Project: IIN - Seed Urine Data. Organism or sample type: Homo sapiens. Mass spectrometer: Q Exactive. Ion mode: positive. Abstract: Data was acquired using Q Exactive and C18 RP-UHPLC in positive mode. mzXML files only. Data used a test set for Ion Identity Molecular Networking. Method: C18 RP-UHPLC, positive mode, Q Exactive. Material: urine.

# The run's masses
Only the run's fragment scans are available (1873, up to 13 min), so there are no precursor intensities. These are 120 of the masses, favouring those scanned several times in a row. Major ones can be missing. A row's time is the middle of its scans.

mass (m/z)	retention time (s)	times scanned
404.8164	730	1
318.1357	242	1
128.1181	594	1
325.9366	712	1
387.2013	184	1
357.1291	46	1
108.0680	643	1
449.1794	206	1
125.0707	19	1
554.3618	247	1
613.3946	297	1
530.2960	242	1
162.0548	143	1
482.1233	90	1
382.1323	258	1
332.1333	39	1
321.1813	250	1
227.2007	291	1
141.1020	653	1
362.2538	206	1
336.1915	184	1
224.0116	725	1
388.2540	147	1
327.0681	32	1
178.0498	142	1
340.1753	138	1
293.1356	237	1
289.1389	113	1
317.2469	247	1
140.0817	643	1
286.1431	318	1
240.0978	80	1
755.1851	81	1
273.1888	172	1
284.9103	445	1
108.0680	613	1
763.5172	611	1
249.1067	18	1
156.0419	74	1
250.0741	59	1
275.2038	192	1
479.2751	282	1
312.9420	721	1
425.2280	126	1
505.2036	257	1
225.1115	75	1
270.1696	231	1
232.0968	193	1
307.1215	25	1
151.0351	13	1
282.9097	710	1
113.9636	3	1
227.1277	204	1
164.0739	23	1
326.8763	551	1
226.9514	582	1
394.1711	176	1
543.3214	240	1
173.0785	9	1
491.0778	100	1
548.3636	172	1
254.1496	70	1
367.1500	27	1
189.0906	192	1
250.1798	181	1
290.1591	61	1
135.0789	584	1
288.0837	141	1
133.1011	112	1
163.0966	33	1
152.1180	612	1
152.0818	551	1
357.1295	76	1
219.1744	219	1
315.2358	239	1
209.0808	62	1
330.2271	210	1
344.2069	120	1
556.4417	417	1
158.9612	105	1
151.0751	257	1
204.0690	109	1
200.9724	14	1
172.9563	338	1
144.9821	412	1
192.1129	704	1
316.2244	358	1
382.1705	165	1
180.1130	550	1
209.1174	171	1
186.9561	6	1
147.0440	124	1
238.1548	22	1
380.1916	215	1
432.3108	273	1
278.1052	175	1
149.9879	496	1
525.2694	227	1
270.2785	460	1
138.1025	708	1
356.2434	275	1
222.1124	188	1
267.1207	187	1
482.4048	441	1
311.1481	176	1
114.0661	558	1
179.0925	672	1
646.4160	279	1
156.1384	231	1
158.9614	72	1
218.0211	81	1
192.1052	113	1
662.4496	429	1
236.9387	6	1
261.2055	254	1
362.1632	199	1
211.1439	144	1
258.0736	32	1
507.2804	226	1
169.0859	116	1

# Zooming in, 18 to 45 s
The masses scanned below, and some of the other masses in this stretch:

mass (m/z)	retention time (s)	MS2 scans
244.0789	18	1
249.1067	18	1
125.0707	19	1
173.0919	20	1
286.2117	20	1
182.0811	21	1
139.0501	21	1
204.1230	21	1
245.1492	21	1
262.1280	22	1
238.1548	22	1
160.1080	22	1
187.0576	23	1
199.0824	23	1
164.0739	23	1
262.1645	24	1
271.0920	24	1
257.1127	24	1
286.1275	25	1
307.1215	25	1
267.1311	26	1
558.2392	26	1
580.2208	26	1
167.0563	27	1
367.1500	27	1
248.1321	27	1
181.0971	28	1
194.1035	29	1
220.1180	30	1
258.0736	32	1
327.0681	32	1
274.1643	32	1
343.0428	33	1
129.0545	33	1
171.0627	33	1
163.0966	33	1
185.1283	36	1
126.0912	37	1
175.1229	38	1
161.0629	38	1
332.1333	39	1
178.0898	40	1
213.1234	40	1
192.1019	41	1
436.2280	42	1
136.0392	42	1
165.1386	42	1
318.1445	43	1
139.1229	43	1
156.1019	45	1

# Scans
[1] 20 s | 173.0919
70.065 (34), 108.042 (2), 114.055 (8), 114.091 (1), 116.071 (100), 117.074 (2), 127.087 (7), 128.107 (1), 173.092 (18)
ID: [M+H]+ of C7H12N2O3: Glycyl-L-proline, NCC(=O)N1CCCC1C(=O)O, or an isomer much like it. Likely class: Carboxylic acids and derivatives.
Peaks: 70.065 C4H8N+; 114.055 C5H8NO2+; 116.071 C5H10NO2+; 127.087 C6H11N2O+; 173.092 C7H13N2O3+ (precursor)

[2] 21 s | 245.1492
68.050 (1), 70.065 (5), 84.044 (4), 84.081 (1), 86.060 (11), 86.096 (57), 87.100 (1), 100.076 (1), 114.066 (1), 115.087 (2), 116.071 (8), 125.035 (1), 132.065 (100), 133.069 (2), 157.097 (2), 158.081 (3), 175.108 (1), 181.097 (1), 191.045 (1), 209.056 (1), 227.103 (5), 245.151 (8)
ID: [M+H]+ of C11H20N2O4; a weak lead is CC(C)CC(N)C(=O)N1CC(O)CC1C(=O)O or something close to it. Likely class: Carboxylic acids and derivatives.
Peaks: 70.065 C4H8N+; 86.060 C4H8NO+; 86.096 C5H12N+; 116.071 C5H10NO2+; 132.065 C5H10NO3+; 245.151 C11H21N2O4+ (precursor)

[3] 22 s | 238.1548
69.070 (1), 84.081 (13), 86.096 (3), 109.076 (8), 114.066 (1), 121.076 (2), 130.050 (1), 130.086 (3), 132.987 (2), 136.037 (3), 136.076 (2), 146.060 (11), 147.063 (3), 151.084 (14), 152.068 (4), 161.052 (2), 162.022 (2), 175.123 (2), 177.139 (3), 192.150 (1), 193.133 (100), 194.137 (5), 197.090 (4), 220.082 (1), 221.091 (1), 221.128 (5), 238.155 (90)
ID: Likely formula C12H19N3O2 ([M+H]+, ion C12H20N3O2+). Likely class: Carboxylic acids and derivatives.
Peaks: 84.081 C5H10N+; 109.076 C6H9N2+; 146.060 C9H8NO+; 193.133 C11H17N2O+; 221.128 C12H17N2O2+; 238.155 C12H20N3O2+ (precursor)

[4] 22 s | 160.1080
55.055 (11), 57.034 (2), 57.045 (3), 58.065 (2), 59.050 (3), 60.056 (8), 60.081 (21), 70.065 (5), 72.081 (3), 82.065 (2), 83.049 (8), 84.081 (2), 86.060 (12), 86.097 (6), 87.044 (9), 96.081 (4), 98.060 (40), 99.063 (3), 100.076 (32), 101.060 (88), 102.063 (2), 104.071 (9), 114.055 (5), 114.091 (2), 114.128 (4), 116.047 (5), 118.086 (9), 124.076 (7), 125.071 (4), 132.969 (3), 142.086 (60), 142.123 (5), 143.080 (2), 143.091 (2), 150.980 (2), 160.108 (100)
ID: Likely formula C6H13N3O2 ([M+H]+, ion C6H14N3O2+).
Structure candidates for C6H13N3O2 [M+H]+, most likely first: 14% delta-guanidinovaleric acid, N=C(N)NCCCCC(=O)O; 86% something else
Peaks: 55.055 C4H7+; 60.081 C3H10N+; 70.065 C4H8N+; 83.049 C5H7O+; 86.060 C4H8NO+; 86.097 C5H12N+; 87.044 C4H7O2+; 98.060 C5H8NO+; 100.076 C5H10NO+; 101.060 C5H9O2+; 104.071 C4H10NO2+; 114.055 C5H8NO2+; 118.086 C5H12NO2+; 125.071 C6H9N2O+; 160.108 C6H14N3O2+ (precursor)

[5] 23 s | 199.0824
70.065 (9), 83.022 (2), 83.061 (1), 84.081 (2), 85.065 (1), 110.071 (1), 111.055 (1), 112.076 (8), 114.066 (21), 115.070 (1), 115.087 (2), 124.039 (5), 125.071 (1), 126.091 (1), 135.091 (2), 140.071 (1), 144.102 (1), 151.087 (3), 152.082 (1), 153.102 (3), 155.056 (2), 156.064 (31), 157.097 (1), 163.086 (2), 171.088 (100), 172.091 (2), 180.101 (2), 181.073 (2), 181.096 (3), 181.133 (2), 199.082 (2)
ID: Likely formula C7H10N4O3 ([M+H]+, ion C7H11N4O3+). Likely class: Diazines.
Peaks: 70.065 C4H8N+; 112.076 C6H10NO+; 114.066 C4H8N3O+; 124.039 C6H6NO2+; 156.064 C5H8N4O2+•; 171.088 C6H11N4O2+; 199.082 C7H11N4O3+ (precursor)

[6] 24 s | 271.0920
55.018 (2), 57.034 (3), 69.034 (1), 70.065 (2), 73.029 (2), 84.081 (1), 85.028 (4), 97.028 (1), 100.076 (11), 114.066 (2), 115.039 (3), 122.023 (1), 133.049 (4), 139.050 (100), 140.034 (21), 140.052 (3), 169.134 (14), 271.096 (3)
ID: Likely formula C11H14N2O6 ([M+H]+, ion C11H15N2O6+).
Structure candidates for C11H14N2O6 [M+H]+, most likely first: 14% 1 Beta-ribofuranosylpyridin-4-one 3-carboxamide, NC(=O)c1cn(C2OC(CO)C(O)C2O)ccc1=O; 6% NC(=O)c1cccn(C2OC(CO)C(O)C2O)c1=O; 80% something else
Peaks: 100.076 C5H10NO+; 133.049 C5H9O4+; 139.050 C6H7N2O2+; 140.034 C6H6NO3+; 271.096 C11H15N2O6+ (precursor)

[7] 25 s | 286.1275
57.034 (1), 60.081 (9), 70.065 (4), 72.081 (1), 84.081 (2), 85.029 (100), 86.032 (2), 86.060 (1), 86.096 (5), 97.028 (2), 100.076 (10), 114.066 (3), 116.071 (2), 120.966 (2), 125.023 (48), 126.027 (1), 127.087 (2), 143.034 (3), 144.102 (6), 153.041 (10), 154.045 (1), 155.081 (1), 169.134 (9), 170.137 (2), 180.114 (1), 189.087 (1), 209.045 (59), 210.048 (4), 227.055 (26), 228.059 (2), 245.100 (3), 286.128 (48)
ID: Composition C13H20NO6+; not identified further.
Peaks: 60.081 C3H10N+; 85.029 C4H5O2+; 86.096 C5H12N+; 100.076 C5H10NO+; 125.023 C6H5O3+; 144.102 C7H14NO2+; 209.045 C10H9O5+; 227.055 C10H11O6+; 286.128 C13H20NO6+ (precursor)

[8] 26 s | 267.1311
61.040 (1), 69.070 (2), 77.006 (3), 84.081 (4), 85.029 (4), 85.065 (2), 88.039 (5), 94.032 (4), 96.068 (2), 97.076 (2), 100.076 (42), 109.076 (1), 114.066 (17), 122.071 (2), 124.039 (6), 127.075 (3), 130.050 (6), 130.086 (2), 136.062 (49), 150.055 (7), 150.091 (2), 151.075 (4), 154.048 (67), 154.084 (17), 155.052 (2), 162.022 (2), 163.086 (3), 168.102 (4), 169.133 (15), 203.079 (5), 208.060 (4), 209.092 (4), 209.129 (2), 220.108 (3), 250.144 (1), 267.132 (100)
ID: Comes out with scan 2, and together they fit one molecule, C11H20N2O4, as [M+H]+ there and [M+Na]+ here. That would make the ion C11H20N2NaO4+.
Peaks: 84.081 C5H10N+; 85.029 C4H5O2+; 88.039 C3H6NO2+; 100.076 C5H10NO+; 124.039 C6H6NO2+; 127.075 C7H11O2+; 130.050 C5H8NO3+; 150.055 C8H8NO2+; 151.075 C9H11O2+; 154.048 C5H9NNaO3+; 154.084 C6H13NNaO2+; 163.086 C9H11N2O+; 168.102 C9H14NO2+; 169.133 C9H17N2O+; 267.132 C11H20N2NaO4+ (precursor)

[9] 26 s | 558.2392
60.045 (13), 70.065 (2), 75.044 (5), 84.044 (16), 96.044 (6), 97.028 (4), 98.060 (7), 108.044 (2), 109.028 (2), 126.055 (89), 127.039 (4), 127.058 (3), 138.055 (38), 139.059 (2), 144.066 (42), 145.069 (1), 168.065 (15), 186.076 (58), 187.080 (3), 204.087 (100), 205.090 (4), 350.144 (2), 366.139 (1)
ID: Composition C22H40NO15+; not identified further. Likely class: Organooxygen compounds.
Peaks: 60.045 C2H6NO+; 75.044 C3H7O2+; 84.044 C4H6NO+; 96.044 C5H6NO+; 98.060 C5H8NO+; 126.055 C6H8NO2+; 127.039 C6H7O3+; 138.055 C7H8NO2+; 144.066 C6H10NO3+; 168.065 C8H10NO3+; 186.076 C8H12NO4+; 204.087 C8H14NO5+

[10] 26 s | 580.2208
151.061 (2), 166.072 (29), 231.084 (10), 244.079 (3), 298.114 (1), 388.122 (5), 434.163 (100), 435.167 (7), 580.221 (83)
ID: Likely formula C22H39NO15 ([M+Na]+, ion C22H39NNaO15+). Likely class: Organooxygen compounds. This ion alone may not settle the call.
Peaks: 231.084 C8H16NaO6+; 388.122 C14H23NNaO10+; 434.163 C16H29NNaO11+; 580.221 C22H39NNaO15+ (precursor)

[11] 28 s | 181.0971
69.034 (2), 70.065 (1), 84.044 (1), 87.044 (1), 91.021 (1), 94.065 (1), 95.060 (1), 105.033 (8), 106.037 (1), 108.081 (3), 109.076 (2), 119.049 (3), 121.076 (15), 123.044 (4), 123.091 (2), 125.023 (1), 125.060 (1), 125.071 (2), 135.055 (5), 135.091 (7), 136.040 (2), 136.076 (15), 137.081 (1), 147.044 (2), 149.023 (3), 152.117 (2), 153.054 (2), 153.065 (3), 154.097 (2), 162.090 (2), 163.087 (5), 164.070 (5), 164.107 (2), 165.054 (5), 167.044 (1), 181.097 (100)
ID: Composition C9H13N2O2+; not identified further.
Peaks: 69.034 C4H5O+; 70.065 C4H8N+; 84.044 C4H6NO+; 87.044 C4H7O2+; 94.065 C6H8N+; 95.060 C5H7N2+; 105.033 C7H5O+; 108.081 C7H10N+; 109.076 C6H9N2+; 119.049 C8H7O+; 121.076 C7H9N2+; 123.044 C7H7O2+; 123.091 C7H11N2+; 125.060 C7H9O2+; 125.071 C6H9N2O+; 135.055 C7H7N2O+; 135.091 C8H11N2+; 136.040 C7H6NO2+; 136.076 C8H10NO+; 153.065 C7H9N2O2+; 163.087 C9H11N2O+; 164.070 C9H10NO2+; 181.097 C9H13N2O2+ (precursor)

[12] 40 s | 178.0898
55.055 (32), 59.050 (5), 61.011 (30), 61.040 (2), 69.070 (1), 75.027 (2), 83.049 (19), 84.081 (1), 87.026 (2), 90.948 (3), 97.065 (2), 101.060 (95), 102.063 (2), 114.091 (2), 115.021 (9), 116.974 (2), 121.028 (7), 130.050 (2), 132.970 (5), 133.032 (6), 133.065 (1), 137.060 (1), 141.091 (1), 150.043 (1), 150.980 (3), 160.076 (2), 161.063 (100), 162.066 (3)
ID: Composition C7H16NO2S+; not identified further.
Peaks: 55.055 C4H7+; 59.050 C3H7O+; 61.011 C2H5S+; 83.049 C5H7O+; 101.060 C5H9O2+; 115.021 C5H7OS+; 133.032 C5H9O2S+; 161.063 C7H13O2S+

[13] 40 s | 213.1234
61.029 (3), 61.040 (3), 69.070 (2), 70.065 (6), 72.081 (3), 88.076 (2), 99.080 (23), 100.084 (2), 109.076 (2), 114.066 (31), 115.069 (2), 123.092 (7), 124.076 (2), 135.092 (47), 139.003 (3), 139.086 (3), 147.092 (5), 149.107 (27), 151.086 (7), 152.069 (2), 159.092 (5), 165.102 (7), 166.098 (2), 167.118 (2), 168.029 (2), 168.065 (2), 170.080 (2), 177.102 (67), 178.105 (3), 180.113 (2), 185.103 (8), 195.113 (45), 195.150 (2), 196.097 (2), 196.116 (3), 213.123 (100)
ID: Likely formula C10H16N2O3 ([M+H]+, ion C10H17N2O3+). Likely class: Diazines.
Peaks: 61.029 C2H5O2+; 70.065 C4H8N+; 72.081 C4H10N+; 99.080 C6H11O+; 123.092 C7H11N2+; 135.092 C8H11N2+; 139.086 C7H11N2O+; 147.092 C9H11N2+; 149.107 C9H13N2+; 151.086 C8H11N2O+; 159.092 C10H11N2+; 165.102 C9H13N2O+; 177.102 C10H13N2O+; 195.113 C10H15N2O2+; 213.123 C10H17N2O3+ (precursor)

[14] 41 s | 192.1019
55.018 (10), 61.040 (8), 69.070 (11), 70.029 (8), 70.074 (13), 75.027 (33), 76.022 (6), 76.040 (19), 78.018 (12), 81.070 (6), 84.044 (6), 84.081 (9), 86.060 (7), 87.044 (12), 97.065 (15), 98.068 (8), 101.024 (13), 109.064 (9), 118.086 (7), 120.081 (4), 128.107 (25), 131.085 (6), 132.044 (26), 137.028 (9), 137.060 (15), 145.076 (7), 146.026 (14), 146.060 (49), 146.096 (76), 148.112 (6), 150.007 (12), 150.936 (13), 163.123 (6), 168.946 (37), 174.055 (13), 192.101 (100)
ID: Composition C11H14NO2+; not identified further.
Peaks: 55.018 C3H3O+; 69.070 C5H9+; 70.029 C3H4NO+; 76.040 C2H6NO2+; 81.070 C6H9+; 84.044 C4H6NO+; 84.081 C5H10N+; 86.060 C4H8NO+; 87.044 C4H7O2+; 97.065 C6H9O+; 109.064 C7H9O+; 120.081 C8H10N+; 131.085 C10H11+; 132.044 C8H6NO+; 137.060 C8H9O2+; 146.060 C9H8NO+; 146.096 C10H12N+; 148.112 C10H14N+; 192.101 C11H14NO2+ (precursor)

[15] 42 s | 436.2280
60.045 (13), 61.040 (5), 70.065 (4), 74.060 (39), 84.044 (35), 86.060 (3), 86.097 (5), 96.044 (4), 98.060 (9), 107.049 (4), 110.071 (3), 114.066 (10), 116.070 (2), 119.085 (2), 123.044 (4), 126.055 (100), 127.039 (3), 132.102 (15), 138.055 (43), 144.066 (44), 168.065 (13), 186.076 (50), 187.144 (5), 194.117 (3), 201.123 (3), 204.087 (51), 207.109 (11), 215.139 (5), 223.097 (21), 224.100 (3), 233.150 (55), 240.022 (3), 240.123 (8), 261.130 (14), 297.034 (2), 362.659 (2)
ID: Likely formula C18H33N3O9 ([M+H]+, ion C18H34N3O9+).
Structure candidates for C18H33N3O9 [M+H]+, most likely first: 10% CC(=O)NC1C(OC(C)C(N)C(=O)NC(CC(C)C)C(=O)O)OC(CO)C(O)C1O (in silico); 6% CCC(C)C(NC(=O)C(N)C(C)OC1OC(CO)C(O)C(O)C1NC(C)=O)C(=O)O (in silico); 84% something else
Peaks: 60.045 C2H6NO+; 74.060 C3H8NO+; 84.044 C4H6NO+; 86.097 C5H12N+; 96.044 C5H6NO+; 98.060 C5H8NO+; 114.066 C4H8N3O+; 123.044 C7H7O2+; 126.055 C6H8NO2+; 132.102 C6H14NO2+; 138.055 C7H8NO2+; 144.066 C6H10NO3+; 168.065 C8H10NO3+; 186.076 C8H12NO4+; 187.144 C9H19N2O2+; 204.087 C8H14NO5+; 215.139 C10H19N2O3+; 223.097 C12H15O4+; 233.150 C10H21N2O4+; 240.123 C12H18NO4+

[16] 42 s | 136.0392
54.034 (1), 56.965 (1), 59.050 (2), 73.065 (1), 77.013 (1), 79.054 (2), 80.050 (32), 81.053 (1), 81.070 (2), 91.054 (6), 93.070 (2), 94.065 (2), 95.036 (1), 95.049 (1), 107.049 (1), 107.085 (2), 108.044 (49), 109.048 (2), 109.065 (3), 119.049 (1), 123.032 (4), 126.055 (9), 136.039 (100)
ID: Composition C7H6NO2+; not identified further. Likely class: Benzene and substituted derivatives.
Peaks: 80.050 C5H6N+; 108.044 C6H6NO+; 136.039 C7H6NO2+ (precursor)

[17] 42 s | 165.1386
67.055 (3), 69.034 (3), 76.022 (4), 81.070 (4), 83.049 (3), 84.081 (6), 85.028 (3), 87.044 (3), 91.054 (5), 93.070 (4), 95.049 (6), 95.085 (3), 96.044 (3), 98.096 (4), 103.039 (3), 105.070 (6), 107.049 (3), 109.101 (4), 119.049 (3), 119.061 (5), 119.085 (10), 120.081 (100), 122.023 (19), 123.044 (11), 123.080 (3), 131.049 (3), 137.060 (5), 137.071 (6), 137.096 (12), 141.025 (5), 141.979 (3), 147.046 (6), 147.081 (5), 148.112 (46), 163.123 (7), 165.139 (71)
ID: Composition C10H17N2+; not identified further.
Peaks: 84.081 C5H10N+; 91.054 C7H7+; 98.096 C6H12N+; 105.070 C8H9+; 119.085 C9H11+; 120.081 C8H10N+; 148.112 C10H14N+; 165.139 C10H17N2+ (precursor)

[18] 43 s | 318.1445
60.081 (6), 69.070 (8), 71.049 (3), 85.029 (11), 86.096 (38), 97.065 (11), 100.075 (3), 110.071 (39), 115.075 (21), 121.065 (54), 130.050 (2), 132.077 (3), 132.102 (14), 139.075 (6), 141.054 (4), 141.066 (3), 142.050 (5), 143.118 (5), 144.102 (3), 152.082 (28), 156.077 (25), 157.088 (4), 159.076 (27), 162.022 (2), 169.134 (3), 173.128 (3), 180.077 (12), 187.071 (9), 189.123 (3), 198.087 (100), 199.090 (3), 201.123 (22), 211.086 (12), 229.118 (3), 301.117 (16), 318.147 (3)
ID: Likely formula C16H19N3O4 ([M+H]+, ion C16H20N3O4+). Likely class: Carboxylic acids and derivatives.
Peaks: 60.081 C3H10N+; 69.070 C5H9+; 85.029 C4H5O2+; 86.096 C5H12N+; 97.065 C6H9O+; 110.071 C5H8N3+; 115.075 C6H11O2+; 121.065 C8H9O+; 132.102 C6H14NO2+; 139.075 C8H11O2+; 141.054 C7H9O3+; 142.050 C6H8NO3+; 143.118 C7H15N2O+; 152.082 C7H10N3O+; 156.077 C6H10N3O2+; 159.076 C6H11N2O3+; 180.077 C8H10N3O2+; 187.071 C7H11N2O4+; 198.087 C8H12N3O3+; 211.086 C13H11N2O+; 318.147 C16H20N3O4+ (precursor)

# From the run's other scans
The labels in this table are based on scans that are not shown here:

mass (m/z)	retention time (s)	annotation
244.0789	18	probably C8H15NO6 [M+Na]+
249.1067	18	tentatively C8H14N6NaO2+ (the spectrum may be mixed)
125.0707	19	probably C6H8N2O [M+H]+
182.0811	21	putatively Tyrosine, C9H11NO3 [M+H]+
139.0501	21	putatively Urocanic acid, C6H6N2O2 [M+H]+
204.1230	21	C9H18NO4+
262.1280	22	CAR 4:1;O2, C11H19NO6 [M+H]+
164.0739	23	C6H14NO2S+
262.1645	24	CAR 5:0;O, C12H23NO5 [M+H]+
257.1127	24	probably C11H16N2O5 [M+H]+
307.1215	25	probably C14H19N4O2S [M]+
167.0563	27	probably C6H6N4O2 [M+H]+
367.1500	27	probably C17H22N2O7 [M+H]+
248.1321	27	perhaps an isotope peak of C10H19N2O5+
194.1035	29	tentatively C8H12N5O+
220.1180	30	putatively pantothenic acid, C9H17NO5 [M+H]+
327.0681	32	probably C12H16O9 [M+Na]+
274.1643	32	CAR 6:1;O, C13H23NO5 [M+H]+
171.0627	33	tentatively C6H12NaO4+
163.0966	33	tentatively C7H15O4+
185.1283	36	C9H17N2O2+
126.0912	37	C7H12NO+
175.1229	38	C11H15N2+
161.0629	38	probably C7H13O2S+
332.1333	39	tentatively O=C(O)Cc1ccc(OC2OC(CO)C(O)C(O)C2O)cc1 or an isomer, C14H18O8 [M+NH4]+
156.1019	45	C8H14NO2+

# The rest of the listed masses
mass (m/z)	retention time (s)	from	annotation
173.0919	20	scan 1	Glycyl-L-proline or an isomer, C7H12N2O3 [M+H]+
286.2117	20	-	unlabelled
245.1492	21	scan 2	tentatively CC(C)CC(N)C(=O)N1CC(O)CC1C(=O)O or an isomer, C11H20N2O4 [M+H]+
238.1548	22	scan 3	probably C12H19N3O2 [M+H]+
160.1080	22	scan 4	probably C6H13N3O2 [M+H]+
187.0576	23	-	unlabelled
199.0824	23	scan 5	probably C7H10N4O3 [M+H]+
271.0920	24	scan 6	probably C11H14N2O6 [M+H]+
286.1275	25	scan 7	C13H20NO6+
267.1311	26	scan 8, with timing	probably [M+Na]+ of the molecule that gives 245.1492 (tentatively CC(C)CC(N)C(=O)N1CC(O)CC1C(=O)O or an isomer)
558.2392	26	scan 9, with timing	probably [M+H]+ of the molecule that gives 580.2208 (C22H39NO15)
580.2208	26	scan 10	probably C22H39NO15 [M+Na]+
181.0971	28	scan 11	C9H13N2O2+
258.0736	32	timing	probably [M+K]+ of the molecule that gives 220.1180 (putatively pantothenic acid)
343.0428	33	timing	probably [M+K]+ of the molecule that gives 327.0681 (C12H16O9)
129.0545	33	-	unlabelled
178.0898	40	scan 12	C7H16NO2S+
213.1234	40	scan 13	probably C10H16N2O3 [M+H]+
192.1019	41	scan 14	C11H14NO2+
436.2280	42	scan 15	probably C18H33N3O9 [M+H]+
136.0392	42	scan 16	C7H6NO2+
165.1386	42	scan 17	C10H17N2+
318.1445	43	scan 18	probably C16H19N3O4 [M+H]+
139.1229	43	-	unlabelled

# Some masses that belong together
- At 21 s, 2 masses probably come from one molecule, tentatively CC(C)CC(N)C(=O)N1CC(O)CC1C(=O)O or an isomer (C11H20N2O4): 245.1492 [M+H]+ and 267.1311 [M+Na]+.
- At 26 s, 2 masses probably come from one molecule, C22H39NO15: 580.2208 [M+Na]+ and 558.2392 [M+H]+.
- At 30 s, 2 masses probably come from one molecule, putatively pantothenic acid (C9H17NO5): 220.1180 [M+H]+ and 258.0736 [M+K]+.
- At 32 s, 2 masses probably come from one molecule, C12H16O9: 327.0681 [M+Na]+ and 343.0428 [M+K]+.